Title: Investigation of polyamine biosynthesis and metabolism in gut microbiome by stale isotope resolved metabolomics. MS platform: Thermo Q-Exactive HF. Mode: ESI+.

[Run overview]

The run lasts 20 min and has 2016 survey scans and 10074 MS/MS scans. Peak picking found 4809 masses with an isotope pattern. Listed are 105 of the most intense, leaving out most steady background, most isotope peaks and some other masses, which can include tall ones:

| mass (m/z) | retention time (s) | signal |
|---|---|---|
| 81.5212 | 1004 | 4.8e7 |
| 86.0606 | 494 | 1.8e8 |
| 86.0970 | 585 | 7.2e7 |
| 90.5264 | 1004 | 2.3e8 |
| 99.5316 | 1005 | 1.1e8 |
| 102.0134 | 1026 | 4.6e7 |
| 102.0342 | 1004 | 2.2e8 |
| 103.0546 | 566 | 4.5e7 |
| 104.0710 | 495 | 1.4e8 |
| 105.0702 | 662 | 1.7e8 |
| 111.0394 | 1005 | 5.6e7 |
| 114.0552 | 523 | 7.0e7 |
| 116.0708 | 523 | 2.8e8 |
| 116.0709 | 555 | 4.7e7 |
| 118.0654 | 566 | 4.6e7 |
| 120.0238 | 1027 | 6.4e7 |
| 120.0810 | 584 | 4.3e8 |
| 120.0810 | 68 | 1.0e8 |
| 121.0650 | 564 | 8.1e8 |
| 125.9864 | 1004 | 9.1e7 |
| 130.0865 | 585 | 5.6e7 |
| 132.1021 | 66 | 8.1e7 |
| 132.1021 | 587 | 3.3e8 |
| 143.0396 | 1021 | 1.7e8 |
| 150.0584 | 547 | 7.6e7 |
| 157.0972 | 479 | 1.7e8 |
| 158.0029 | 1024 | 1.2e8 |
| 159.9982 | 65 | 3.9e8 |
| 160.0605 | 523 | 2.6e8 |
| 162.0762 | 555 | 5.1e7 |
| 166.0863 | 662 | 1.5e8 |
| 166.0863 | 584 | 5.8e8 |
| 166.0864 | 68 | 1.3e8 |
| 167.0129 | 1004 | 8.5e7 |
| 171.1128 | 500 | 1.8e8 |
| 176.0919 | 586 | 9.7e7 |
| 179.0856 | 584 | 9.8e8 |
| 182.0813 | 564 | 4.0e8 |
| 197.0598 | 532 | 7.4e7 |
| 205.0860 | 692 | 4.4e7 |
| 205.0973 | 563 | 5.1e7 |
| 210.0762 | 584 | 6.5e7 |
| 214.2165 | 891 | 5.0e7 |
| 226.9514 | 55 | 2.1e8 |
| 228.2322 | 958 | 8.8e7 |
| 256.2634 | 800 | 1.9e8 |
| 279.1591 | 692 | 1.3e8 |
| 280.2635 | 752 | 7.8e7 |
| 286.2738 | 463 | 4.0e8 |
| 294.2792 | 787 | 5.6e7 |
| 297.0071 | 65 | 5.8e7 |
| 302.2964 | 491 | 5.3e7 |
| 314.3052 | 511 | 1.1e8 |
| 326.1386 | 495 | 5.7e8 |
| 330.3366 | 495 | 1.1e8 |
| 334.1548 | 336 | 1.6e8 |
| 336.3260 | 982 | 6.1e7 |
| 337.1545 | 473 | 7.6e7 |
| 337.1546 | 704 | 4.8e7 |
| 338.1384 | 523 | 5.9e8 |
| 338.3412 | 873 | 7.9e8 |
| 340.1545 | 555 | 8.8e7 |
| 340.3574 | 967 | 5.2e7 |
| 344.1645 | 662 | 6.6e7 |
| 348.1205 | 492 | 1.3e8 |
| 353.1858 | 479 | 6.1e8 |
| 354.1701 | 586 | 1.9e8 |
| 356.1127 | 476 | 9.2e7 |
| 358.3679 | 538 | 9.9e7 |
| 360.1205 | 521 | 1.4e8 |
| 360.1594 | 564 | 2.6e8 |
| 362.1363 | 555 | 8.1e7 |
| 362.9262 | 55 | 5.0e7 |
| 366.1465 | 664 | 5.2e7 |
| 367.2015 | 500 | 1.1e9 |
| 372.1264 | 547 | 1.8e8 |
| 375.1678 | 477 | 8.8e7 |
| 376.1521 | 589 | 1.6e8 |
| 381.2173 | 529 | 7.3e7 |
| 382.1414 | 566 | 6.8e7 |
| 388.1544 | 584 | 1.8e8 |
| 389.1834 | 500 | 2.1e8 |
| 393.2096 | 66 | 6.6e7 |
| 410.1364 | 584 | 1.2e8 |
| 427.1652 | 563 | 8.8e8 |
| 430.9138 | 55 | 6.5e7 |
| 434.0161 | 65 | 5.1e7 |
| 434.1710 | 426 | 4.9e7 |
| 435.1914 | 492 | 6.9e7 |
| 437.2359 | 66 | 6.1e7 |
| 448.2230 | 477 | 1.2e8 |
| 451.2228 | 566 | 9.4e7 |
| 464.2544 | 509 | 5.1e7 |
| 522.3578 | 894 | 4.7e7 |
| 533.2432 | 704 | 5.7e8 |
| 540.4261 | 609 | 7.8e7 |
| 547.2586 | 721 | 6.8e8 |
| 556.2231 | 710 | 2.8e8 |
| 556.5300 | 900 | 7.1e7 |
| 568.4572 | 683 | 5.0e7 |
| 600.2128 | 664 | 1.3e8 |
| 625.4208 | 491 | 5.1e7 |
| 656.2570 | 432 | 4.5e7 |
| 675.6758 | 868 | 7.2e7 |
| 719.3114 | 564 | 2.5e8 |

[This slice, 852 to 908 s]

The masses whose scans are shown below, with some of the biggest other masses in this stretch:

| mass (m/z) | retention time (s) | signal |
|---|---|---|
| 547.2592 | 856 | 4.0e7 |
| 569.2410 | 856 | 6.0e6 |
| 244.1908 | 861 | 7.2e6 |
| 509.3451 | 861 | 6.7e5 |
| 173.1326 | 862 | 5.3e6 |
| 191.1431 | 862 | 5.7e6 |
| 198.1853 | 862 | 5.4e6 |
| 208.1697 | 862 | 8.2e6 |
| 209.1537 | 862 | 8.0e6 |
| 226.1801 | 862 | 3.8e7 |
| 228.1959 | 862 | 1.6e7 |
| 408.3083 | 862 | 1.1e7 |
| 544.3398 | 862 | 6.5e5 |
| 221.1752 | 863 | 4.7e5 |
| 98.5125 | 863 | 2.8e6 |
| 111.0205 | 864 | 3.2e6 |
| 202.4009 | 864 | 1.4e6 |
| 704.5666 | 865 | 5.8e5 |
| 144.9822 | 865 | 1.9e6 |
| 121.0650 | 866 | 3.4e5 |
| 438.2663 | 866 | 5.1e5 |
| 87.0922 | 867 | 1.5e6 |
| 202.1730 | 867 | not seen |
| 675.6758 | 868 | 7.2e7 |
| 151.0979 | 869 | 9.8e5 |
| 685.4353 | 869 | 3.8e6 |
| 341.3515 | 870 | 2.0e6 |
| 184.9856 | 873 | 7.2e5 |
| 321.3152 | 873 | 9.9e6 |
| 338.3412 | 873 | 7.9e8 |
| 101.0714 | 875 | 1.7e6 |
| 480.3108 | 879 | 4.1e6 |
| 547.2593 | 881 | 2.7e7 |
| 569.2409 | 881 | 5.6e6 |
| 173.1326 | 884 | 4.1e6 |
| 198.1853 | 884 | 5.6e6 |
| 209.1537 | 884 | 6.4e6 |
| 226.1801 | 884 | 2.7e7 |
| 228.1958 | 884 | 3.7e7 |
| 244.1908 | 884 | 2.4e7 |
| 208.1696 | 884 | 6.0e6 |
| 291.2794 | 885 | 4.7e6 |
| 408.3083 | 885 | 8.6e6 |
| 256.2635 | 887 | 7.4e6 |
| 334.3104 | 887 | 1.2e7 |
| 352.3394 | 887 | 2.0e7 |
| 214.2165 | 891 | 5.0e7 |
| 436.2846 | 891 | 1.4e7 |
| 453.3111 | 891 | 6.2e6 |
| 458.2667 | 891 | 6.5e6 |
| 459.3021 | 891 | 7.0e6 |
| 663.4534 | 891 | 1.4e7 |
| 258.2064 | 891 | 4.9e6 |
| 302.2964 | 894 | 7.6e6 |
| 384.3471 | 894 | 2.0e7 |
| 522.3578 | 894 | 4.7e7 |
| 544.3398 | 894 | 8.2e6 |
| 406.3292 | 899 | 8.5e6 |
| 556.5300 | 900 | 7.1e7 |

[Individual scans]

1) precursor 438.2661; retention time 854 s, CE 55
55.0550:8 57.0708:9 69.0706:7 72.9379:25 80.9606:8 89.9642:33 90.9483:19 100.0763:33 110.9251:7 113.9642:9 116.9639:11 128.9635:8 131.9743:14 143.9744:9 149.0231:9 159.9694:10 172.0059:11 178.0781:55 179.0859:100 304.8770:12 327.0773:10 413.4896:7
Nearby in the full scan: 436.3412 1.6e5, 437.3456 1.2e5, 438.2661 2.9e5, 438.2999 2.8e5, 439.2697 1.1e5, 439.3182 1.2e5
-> By mass alone: 100.0763 C5H10NO+, 69.0706 C5H9+, 55.0550 C4H7+. Formula: undetermined. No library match.

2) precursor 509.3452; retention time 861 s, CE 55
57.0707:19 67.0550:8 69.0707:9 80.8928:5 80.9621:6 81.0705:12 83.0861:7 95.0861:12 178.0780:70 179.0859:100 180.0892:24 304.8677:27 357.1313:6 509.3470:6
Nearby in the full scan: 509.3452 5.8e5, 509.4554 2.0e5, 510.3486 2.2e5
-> By mass alone: 95.0861 C7H11+, 83.0861 C6H11+, 81.0705 C6H9+, 69.0707 C5H9+, 67.0550 C5H7+. Tentative formulas, best first: C27H50NaO7+, score 0.40. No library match.

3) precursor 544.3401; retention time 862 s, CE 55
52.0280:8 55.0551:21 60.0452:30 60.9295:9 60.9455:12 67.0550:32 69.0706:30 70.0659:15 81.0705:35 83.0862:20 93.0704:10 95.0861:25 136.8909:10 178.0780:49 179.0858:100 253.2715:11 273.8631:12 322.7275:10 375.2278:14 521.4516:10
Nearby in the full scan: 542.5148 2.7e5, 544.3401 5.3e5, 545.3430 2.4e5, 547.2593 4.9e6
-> By mass alone: 95.0861 C7H11+, 93.0704 C7H9+, 83.0862 C6H11+, 81.0705 C6H9+, 70.0659 C4H8N+, 69.0706 C5H9+, 67.0550 C5H7+, 60.0452 C2H6NO+. Commonly read as 70.0659 (proline immonium), though other structures fit. Formula: undetermined. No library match.

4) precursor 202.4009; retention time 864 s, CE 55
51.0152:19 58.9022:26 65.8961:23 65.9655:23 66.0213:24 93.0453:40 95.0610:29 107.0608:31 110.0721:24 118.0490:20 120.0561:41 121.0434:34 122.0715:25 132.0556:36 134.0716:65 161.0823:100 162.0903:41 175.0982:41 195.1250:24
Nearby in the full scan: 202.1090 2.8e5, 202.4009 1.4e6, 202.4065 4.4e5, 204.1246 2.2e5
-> Formula: undetermined. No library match.

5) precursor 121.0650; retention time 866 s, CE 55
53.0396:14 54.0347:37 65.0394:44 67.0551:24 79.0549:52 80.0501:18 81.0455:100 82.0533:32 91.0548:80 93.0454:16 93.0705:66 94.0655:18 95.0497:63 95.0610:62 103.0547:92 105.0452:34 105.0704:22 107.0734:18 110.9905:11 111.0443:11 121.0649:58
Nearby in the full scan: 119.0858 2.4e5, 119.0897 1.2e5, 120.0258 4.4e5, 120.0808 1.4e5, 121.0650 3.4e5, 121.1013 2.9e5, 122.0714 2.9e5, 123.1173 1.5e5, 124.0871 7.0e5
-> The ion is C8H9O+. May be an in-source fragment.
Assigned peaks: 121.0649 C8H9O+ precursor; 103.0547 C8H7+ (H2O lost); 95.0497 C6H7O+ (C2H2 lost); 93.0705 C7H9+ (CO lost); 91.0548 C7H7+ (CH2O lost); 79.0549 C6H7+ (C2H2O lost); 67.0551 C5H7+ (C3H2O lost); 65.0394 C5H5+ (C3H4O lost); 53.0396 C4H5+ (C4H4O lost)

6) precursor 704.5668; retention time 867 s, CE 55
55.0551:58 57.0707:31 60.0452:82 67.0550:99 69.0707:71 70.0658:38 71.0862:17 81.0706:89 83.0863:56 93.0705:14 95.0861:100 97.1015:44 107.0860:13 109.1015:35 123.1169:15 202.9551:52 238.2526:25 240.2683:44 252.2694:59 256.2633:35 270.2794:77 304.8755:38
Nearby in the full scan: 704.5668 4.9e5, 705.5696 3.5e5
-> Tentative formulas, best first: C39H78NO9+, score 0.63. If C39H78NO9+: fragments: 252.2694 C17H34N+, 123.1169 C9H15+, 109.1015 C8H13+, 107.0860 C8H11+, 97.1015 C7H13+, 95.0861 C7H11+, 93.0705 C7H9+, 83.0863 C6H11+, 81.0706 C6H9+, 71.0862 C5H11+, 70.0658 C4H8N+, 69.0707 C5H9+, 67.0550 C5H7+, 60.0452 C2H6NO+, 57.0707 C4H9+, 55.0551 C4H7+. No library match.

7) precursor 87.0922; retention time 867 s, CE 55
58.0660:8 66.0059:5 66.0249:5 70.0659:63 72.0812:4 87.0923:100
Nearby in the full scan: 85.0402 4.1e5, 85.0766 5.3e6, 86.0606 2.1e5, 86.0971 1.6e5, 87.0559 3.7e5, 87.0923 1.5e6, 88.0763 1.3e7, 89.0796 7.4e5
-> Mass differences fit NH3 to 70.0659. By mass alone: 72.0812 C4H10N+, 70.0659 C4H8N+. Commonly read as 70.0659 (proline immonium), though other structures fit. Formula: undetermined. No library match.

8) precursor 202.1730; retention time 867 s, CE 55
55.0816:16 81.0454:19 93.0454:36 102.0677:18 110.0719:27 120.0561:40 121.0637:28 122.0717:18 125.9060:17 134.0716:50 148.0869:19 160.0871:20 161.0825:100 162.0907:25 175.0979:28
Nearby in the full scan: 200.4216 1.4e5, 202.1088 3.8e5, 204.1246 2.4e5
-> Formula: undetermined. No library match.

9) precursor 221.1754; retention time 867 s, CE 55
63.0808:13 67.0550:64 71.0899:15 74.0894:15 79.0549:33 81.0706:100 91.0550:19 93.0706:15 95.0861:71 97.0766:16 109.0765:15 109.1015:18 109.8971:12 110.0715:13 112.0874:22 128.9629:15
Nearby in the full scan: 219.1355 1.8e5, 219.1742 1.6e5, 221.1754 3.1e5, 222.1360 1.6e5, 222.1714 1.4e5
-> Tentative composition C11H25O4+.
Assigned peaks: 109.1015 C8H13+; 95.0861 C7H11+; 93.0706 C7H9+; 91.0550 C7H7+; 81.0706 C6H9+; 79.0549 C6H7+; 67.0550 C5H7+

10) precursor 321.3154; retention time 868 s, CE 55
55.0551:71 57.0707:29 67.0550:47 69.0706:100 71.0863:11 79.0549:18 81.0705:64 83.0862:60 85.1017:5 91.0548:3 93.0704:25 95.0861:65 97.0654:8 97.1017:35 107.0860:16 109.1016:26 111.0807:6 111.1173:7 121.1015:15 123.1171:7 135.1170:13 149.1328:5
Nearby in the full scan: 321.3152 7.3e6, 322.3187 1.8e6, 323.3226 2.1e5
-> C22H41O+; most likely C22H42O2 as [M+H-H2O]+. No structure assigned. Likely class: Fatty Acyls.
Assigned peaks: 149.1328 C11H17+; 135.1170 C10H15+; 123.1171 C9H15+; 121.1015 C9H13+; 111.1173 C8H15+; 111.0807 C7H11O+; 109.1016 C8H13+; 107.0860 C8H11+; 97.1017 C7H13+; 97.0654 C6H9O+; 95.0861 C7H11+; 93.0704 C7H9+; 85.1017 C6H13+; 83.0862 C6H11+; 81.0705 C6H9+; 79.0549 C6H7+; 71.0863 C5H11+; 69.0706 C5H9+; 67.0550 C5H7+; 57.0707 C4H9+; 55.0551 C4H7+

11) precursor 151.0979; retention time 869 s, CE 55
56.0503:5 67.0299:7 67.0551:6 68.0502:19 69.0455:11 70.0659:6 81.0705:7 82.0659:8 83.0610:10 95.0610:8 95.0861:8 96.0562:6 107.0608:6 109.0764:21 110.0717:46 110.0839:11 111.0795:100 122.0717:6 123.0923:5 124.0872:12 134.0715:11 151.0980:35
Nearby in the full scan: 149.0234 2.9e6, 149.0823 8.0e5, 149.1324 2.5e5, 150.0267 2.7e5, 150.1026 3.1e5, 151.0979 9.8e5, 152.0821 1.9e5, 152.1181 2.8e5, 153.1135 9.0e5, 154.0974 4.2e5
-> The ion is C7H11N4+.
Assigned peaks: 151.0980 C7H11N4+ precursor; 134.0715 C7H8N3+ (NH3 lost); 124.0872 C6H10N3+ (HCN lost); 122.0717 C6H8N3+ (CH3N lost); 110.0717 C5H8N3+ (C2H3N lost); 109.0764 C6H9N2+ (CH2N2 lost); 107.0608 C6H7N2+ (CH4N2 lost); 96.0562 C4H6N3+ (C3H5N lost); 95.0610 C5H7N2+ (C2H4N2 lost); 83.0610 C4H7N2+ (C3H4N2 lost); 82.0659 C5H8N+ (C2H3N3 lost); 70.0659 C4H8N+ (C3H3N3 lost); 69.0455 C3H5N2+ (C4H6N2 lost); 68.0502 C4H6N+ (C3H5N3 lost); 67.0551 C5H7+ (C2H4N4 lost); 67.0299 C3H3N2+ (C4H8N2 lost); 56.0503 C3H6N+ (C4H5N3 lost)

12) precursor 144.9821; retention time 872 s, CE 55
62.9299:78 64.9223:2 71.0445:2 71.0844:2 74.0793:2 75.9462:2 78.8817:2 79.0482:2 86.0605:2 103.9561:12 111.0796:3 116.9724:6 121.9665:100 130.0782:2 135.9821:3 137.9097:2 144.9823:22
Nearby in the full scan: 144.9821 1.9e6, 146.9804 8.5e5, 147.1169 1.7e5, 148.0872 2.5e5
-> Likely inorganic or metal-containing ion.

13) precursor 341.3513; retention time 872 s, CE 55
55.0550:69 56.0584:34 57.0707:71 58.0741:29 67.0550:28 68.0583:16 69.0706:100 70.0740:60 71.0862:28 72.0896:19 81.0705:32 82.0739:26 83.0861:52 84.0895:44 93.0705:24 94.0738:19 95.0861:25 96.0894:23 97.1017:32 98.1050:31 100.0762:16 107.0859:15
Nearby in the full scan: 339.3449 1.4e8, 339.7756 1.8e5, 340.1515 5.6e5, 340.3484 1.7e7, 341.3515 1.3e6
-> By mass alone: 107.0859 C8H11+, 100.0762 C5H10NO+, 97.1017 C7H13+, 95.0861 C7H11+, 93.0705 C7H9+, 83.0861 C6H11+, 81.0705 C6H9+, 71.0862 C5H11+, 69.0706 C5H9+, 67.0550 C5H7+. Formula: undetermined. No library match.

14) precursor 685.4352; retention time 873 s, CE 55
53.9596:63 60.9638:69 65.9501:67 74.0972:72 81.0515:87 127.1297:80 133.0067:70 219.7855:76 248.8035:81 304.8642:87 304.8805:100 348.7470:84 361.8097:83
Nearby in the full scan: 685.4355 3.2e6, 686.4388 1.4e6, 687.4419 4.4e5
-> The ion is C42H63NaO4P+. This ion alone may not settle the call. Much of the strong signal is not assigned to this ion.

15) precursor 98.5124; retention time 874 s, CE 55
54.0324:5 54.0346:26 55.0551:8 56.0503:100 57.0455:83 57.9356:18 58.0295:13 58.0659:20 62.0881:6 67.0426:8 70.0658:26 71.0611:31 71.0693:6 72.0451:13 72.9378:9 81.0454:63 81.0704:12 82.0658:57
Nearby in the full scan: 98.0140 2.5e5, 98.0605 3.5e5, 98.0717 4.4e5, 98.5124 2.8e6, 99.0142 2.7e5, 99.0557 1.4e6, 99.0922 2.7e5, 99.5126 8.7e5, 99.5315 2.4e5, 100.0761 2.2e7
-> Formula: undetermined. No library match. The spectrum may be mixed.

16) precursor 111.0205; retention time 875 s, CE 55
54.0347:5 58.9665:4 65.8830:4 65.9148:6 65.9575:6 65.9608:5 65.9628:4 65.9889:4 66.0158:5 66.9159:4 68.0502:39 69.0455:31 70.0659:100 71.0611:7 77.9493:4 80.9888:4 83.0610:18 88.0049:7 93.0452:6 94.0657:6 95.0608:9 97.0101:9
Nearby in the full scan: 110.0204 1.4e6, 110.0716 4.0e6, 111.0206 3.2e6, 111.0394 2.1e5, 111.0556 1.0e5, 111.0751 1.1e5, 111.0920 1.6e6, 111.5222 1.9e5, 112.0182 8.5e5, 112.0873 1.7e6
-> Formula: undetermined. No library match.

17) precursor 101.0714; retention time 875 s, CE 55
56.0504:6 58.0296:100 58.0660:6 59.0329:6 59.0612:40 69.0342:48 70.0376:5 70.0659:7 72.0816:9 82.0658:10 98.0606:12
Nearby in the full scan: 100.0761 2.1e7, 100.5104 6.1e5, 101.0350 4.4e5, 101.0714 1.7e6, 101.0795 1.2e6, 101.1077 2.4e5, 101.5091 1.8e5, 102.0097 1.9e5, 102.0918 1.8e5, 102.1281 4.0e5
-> C4H9N2O+; most likely C4H8N2O as [M+H]+. No structure assigned. The spectrum may be mixed.
Assigned peaks: 59.0612 C2H7N2+ (C2H2O lost); 58.0660 C3H8N+ (HNCO lost); 58.0296 C2H4NO+ (C2H5N lost); 56.0504 C3H6N+ (CH3NO lost)

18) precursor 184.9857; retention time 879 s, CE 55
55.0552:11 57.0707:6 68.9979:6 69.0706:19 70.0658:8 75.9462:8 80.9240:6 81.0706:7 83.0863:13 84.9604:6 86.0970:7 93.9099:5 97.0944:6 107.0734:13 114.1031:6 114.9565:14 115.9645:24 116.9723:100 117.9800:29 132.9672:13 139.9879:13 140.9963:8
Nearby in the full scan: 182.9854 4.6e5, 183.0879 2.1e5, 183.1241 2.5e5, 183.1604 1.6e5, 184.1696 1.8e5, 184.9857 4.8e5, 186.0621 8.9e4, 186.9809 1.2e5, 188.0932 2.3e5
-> Formula: undetermined. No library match.

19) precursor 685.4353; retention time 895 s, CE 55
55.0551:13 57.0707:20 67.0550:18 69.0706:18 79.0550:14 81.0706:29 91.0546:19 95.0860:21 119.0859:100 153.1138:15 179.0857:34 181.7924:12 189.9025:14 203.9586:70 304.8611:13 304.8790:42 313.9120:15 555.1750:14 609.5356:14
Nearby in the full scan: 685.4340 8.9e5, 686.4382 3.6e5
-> C42H63NaO4P+; most likely C42H63O4P as [M+Na]+. No structure assigned. Likely class: Organic phosphoric acids and derivatives. This ion alone may not settle the call.
Assigned peaks: 179.0857 C14H11+; 119.0859 C9H11+; 95.0860 C7H11+; 91.0546 C7H7+; 81.0706 C6H9+; 79.0550 C6H7+; 69.0706 C5H9+; 67.0550 C5H7+; 57.0707 C4H9+; 55.0551 C4H7+

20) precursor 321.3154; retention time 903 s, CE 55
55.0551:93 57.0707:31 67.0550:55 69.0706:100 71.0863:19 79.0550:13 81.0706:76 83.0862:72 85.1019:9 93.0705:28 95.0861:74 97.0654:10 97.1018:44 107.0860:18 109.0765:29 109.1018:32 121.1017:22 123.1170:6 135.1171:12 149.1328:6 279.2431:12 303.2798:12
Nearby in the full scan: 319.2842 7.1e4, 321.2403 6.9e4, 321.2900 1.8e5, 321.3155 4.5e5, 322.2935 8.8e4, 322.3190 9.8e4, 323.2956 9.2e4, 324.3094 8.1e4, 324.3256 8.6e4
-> C22H41O+; most likely C22H42O2 as [M+H-H2O]+. No structure assigned. Likely class: Fatty Acyls.
Assigned peaks: 149.1328 C11H17+; 135.1171 C10H15+; 123.1170 C9H15+; 121.1017 C9H13+; 109.1018 C8H13+; 107.0860 C8H11+; 97.1018 C7H13+; 97.0654 C6H9O+; 95.0861 C7H11+; 93.0705 C7H9+; 85.1019 C6H13+; 83.0862 C6H11+; 81.0706 C6H9+; 79.0550 C6H7+; 71.0863 C5H11+; 69.0706 C5H9+; 67.0550 C5H7+; 57.0707 C4H9+; 55.0551 C4H7+

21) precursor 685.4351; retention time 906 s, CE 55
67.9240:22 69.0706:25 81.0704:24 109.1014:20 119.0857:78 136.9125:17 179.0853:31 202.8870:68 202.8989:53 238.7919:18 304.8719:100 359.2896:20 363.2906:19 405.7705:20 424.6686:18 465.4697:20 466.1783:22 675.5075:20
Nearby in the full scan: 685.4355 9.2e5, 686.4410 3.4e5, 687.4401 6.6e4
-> Tentative composition C42H63NaO4P+. This ion alone may not settle the call. Much of the strong signal is not assigned to this ion.

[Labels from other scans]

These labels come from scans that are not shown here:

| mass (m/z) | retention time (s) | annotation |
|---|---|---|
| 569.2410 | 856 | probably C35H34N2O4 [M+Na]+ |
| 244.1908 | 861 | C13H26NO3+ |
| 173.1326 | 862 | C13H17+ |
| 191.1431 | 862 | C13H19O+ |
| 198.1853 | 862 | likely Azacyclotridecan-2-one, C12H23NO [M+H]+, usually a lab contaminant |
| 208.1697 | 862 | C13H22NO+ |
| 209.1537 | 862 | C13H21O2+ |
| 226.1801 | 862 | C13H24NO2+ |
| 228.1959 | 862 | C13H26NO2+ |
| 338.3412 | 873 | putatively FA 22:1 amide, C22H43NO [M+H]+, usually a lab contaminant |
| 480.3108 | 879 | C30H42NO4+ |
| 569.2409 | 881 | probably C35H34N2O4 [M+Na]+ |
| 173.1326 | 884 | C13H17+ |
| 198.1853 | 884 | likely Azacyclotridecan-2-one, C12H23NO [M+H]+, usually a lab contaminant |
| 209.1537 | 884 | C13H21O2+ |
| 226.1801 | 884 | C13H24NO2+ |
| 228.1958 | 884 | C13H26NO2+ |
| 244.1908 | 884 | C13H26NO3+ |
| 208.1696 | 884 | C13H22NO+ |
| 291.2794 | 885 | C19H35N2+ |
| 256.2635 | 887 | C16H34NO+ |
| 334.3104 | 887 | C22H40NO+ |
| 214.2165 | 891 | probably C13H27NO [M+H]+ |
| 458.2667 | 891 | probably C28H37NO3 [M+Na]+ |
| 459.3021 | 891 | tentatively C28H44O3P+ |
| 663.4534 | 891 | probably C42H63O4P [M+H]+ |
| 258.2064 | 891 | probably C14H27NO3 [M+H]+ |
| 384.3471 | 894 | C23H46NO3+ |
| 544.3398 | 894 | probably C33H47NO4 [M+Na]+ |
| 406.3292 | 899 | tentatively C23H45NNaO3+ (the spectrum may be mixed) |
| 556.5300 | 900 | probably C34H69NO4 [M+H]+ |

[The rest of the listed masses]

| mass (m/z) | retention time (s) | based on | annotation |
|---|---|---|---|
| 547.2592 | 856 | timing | probably [M+H]+ of the molecule that gives 569.2410 (C35H34N2O4) |
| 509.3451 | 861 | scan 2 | unknown |
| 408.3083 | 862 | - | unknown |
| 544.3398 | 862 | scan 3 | unknown |
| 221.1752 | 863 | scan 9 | tentatively C11H25O4+ |
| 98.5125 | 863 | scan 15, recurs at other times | unknown (perhaps background, or a peak's tail) |
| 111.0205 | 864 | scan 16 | unknown |
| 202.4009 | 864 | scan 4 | unknown |
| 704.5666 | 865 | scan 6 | unknown |
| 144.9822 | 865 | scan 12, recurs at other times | probably an inorganic or metal-containing ion (perhaps background, or a peak's tail) |
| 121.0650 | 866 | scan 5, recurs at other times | C8H9O+ (perhaps background, or a peak's tail) |
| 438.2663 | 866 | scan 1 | unknown |
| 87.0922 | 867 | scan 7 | unknown |
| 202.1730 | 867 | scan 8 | unknown |
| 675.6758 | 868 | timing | probably [2M+H]+ of the molecule that gives 338.3412 (putatively FA 22:1 amide), usually a lab contaminant |
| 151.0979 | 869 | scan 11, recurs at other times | C7H11N4+ (perhaps background, or a peak's tail) |
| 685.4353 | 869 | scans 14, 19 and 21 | probably C42H63O4P [M+Na]+ |
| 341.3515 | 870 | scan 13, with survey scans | probably an isotope peak of 338.3412 |
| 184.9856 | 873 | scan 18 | unknown |
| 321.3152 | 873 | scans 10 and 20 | probably C22H42O2 [M+H-H2O]+ |
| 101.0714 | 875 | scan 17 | probably C4H8N2O [M+H]+ (the spectrum may be mixed) |
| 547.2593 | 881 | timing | probably [M+H]+ of the molecule that gives 569.2409 (C35H34N2O4) |
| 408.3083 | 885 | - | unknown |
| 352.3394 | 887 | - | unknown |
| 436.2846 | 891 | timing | probably [M+H]+ of the molecule that gives 458.2667 (C28H37NO3) |
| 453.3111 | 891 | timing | probably [M+NH4]+ of the molecule that gives 458.2667 (C28H37NO3) |
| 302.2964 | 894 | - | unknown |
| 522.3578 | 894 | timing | probably [M+H]+ of the molecule that gives 544.3398 (C33H47NO4) |

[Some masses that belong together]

- At 856 s, 2 masses probably come from one molecule, C35H34N2O4: 569.2410 [M+Na]+ and 547.2592 [M+H]+.
- At 873 s, 2 masses probably come from one molecule, putatively FA 22:1 amide (C22H43NO), usually a lab contaminant: 338.3412 [M+H]+ and 675.6758 [2M+H]+.
- At 881 s, 2 masses probably come from one molecule, C35H34N2O4: 569.2409 [M+Na]+ and 547.2593 [M+H]+.
- At 891 s, 3 masses probably come from one molecule, C28H37NO3: 458.2667 [M+Na]+, 436.2846 [M+H]+ and 453.3111 [M+NH4]+.
- At 894 s, 2 masses probably come from one molecule, C33H47NO4: 544.3398 [M+Na]+ and 522.3578 [M+H]+.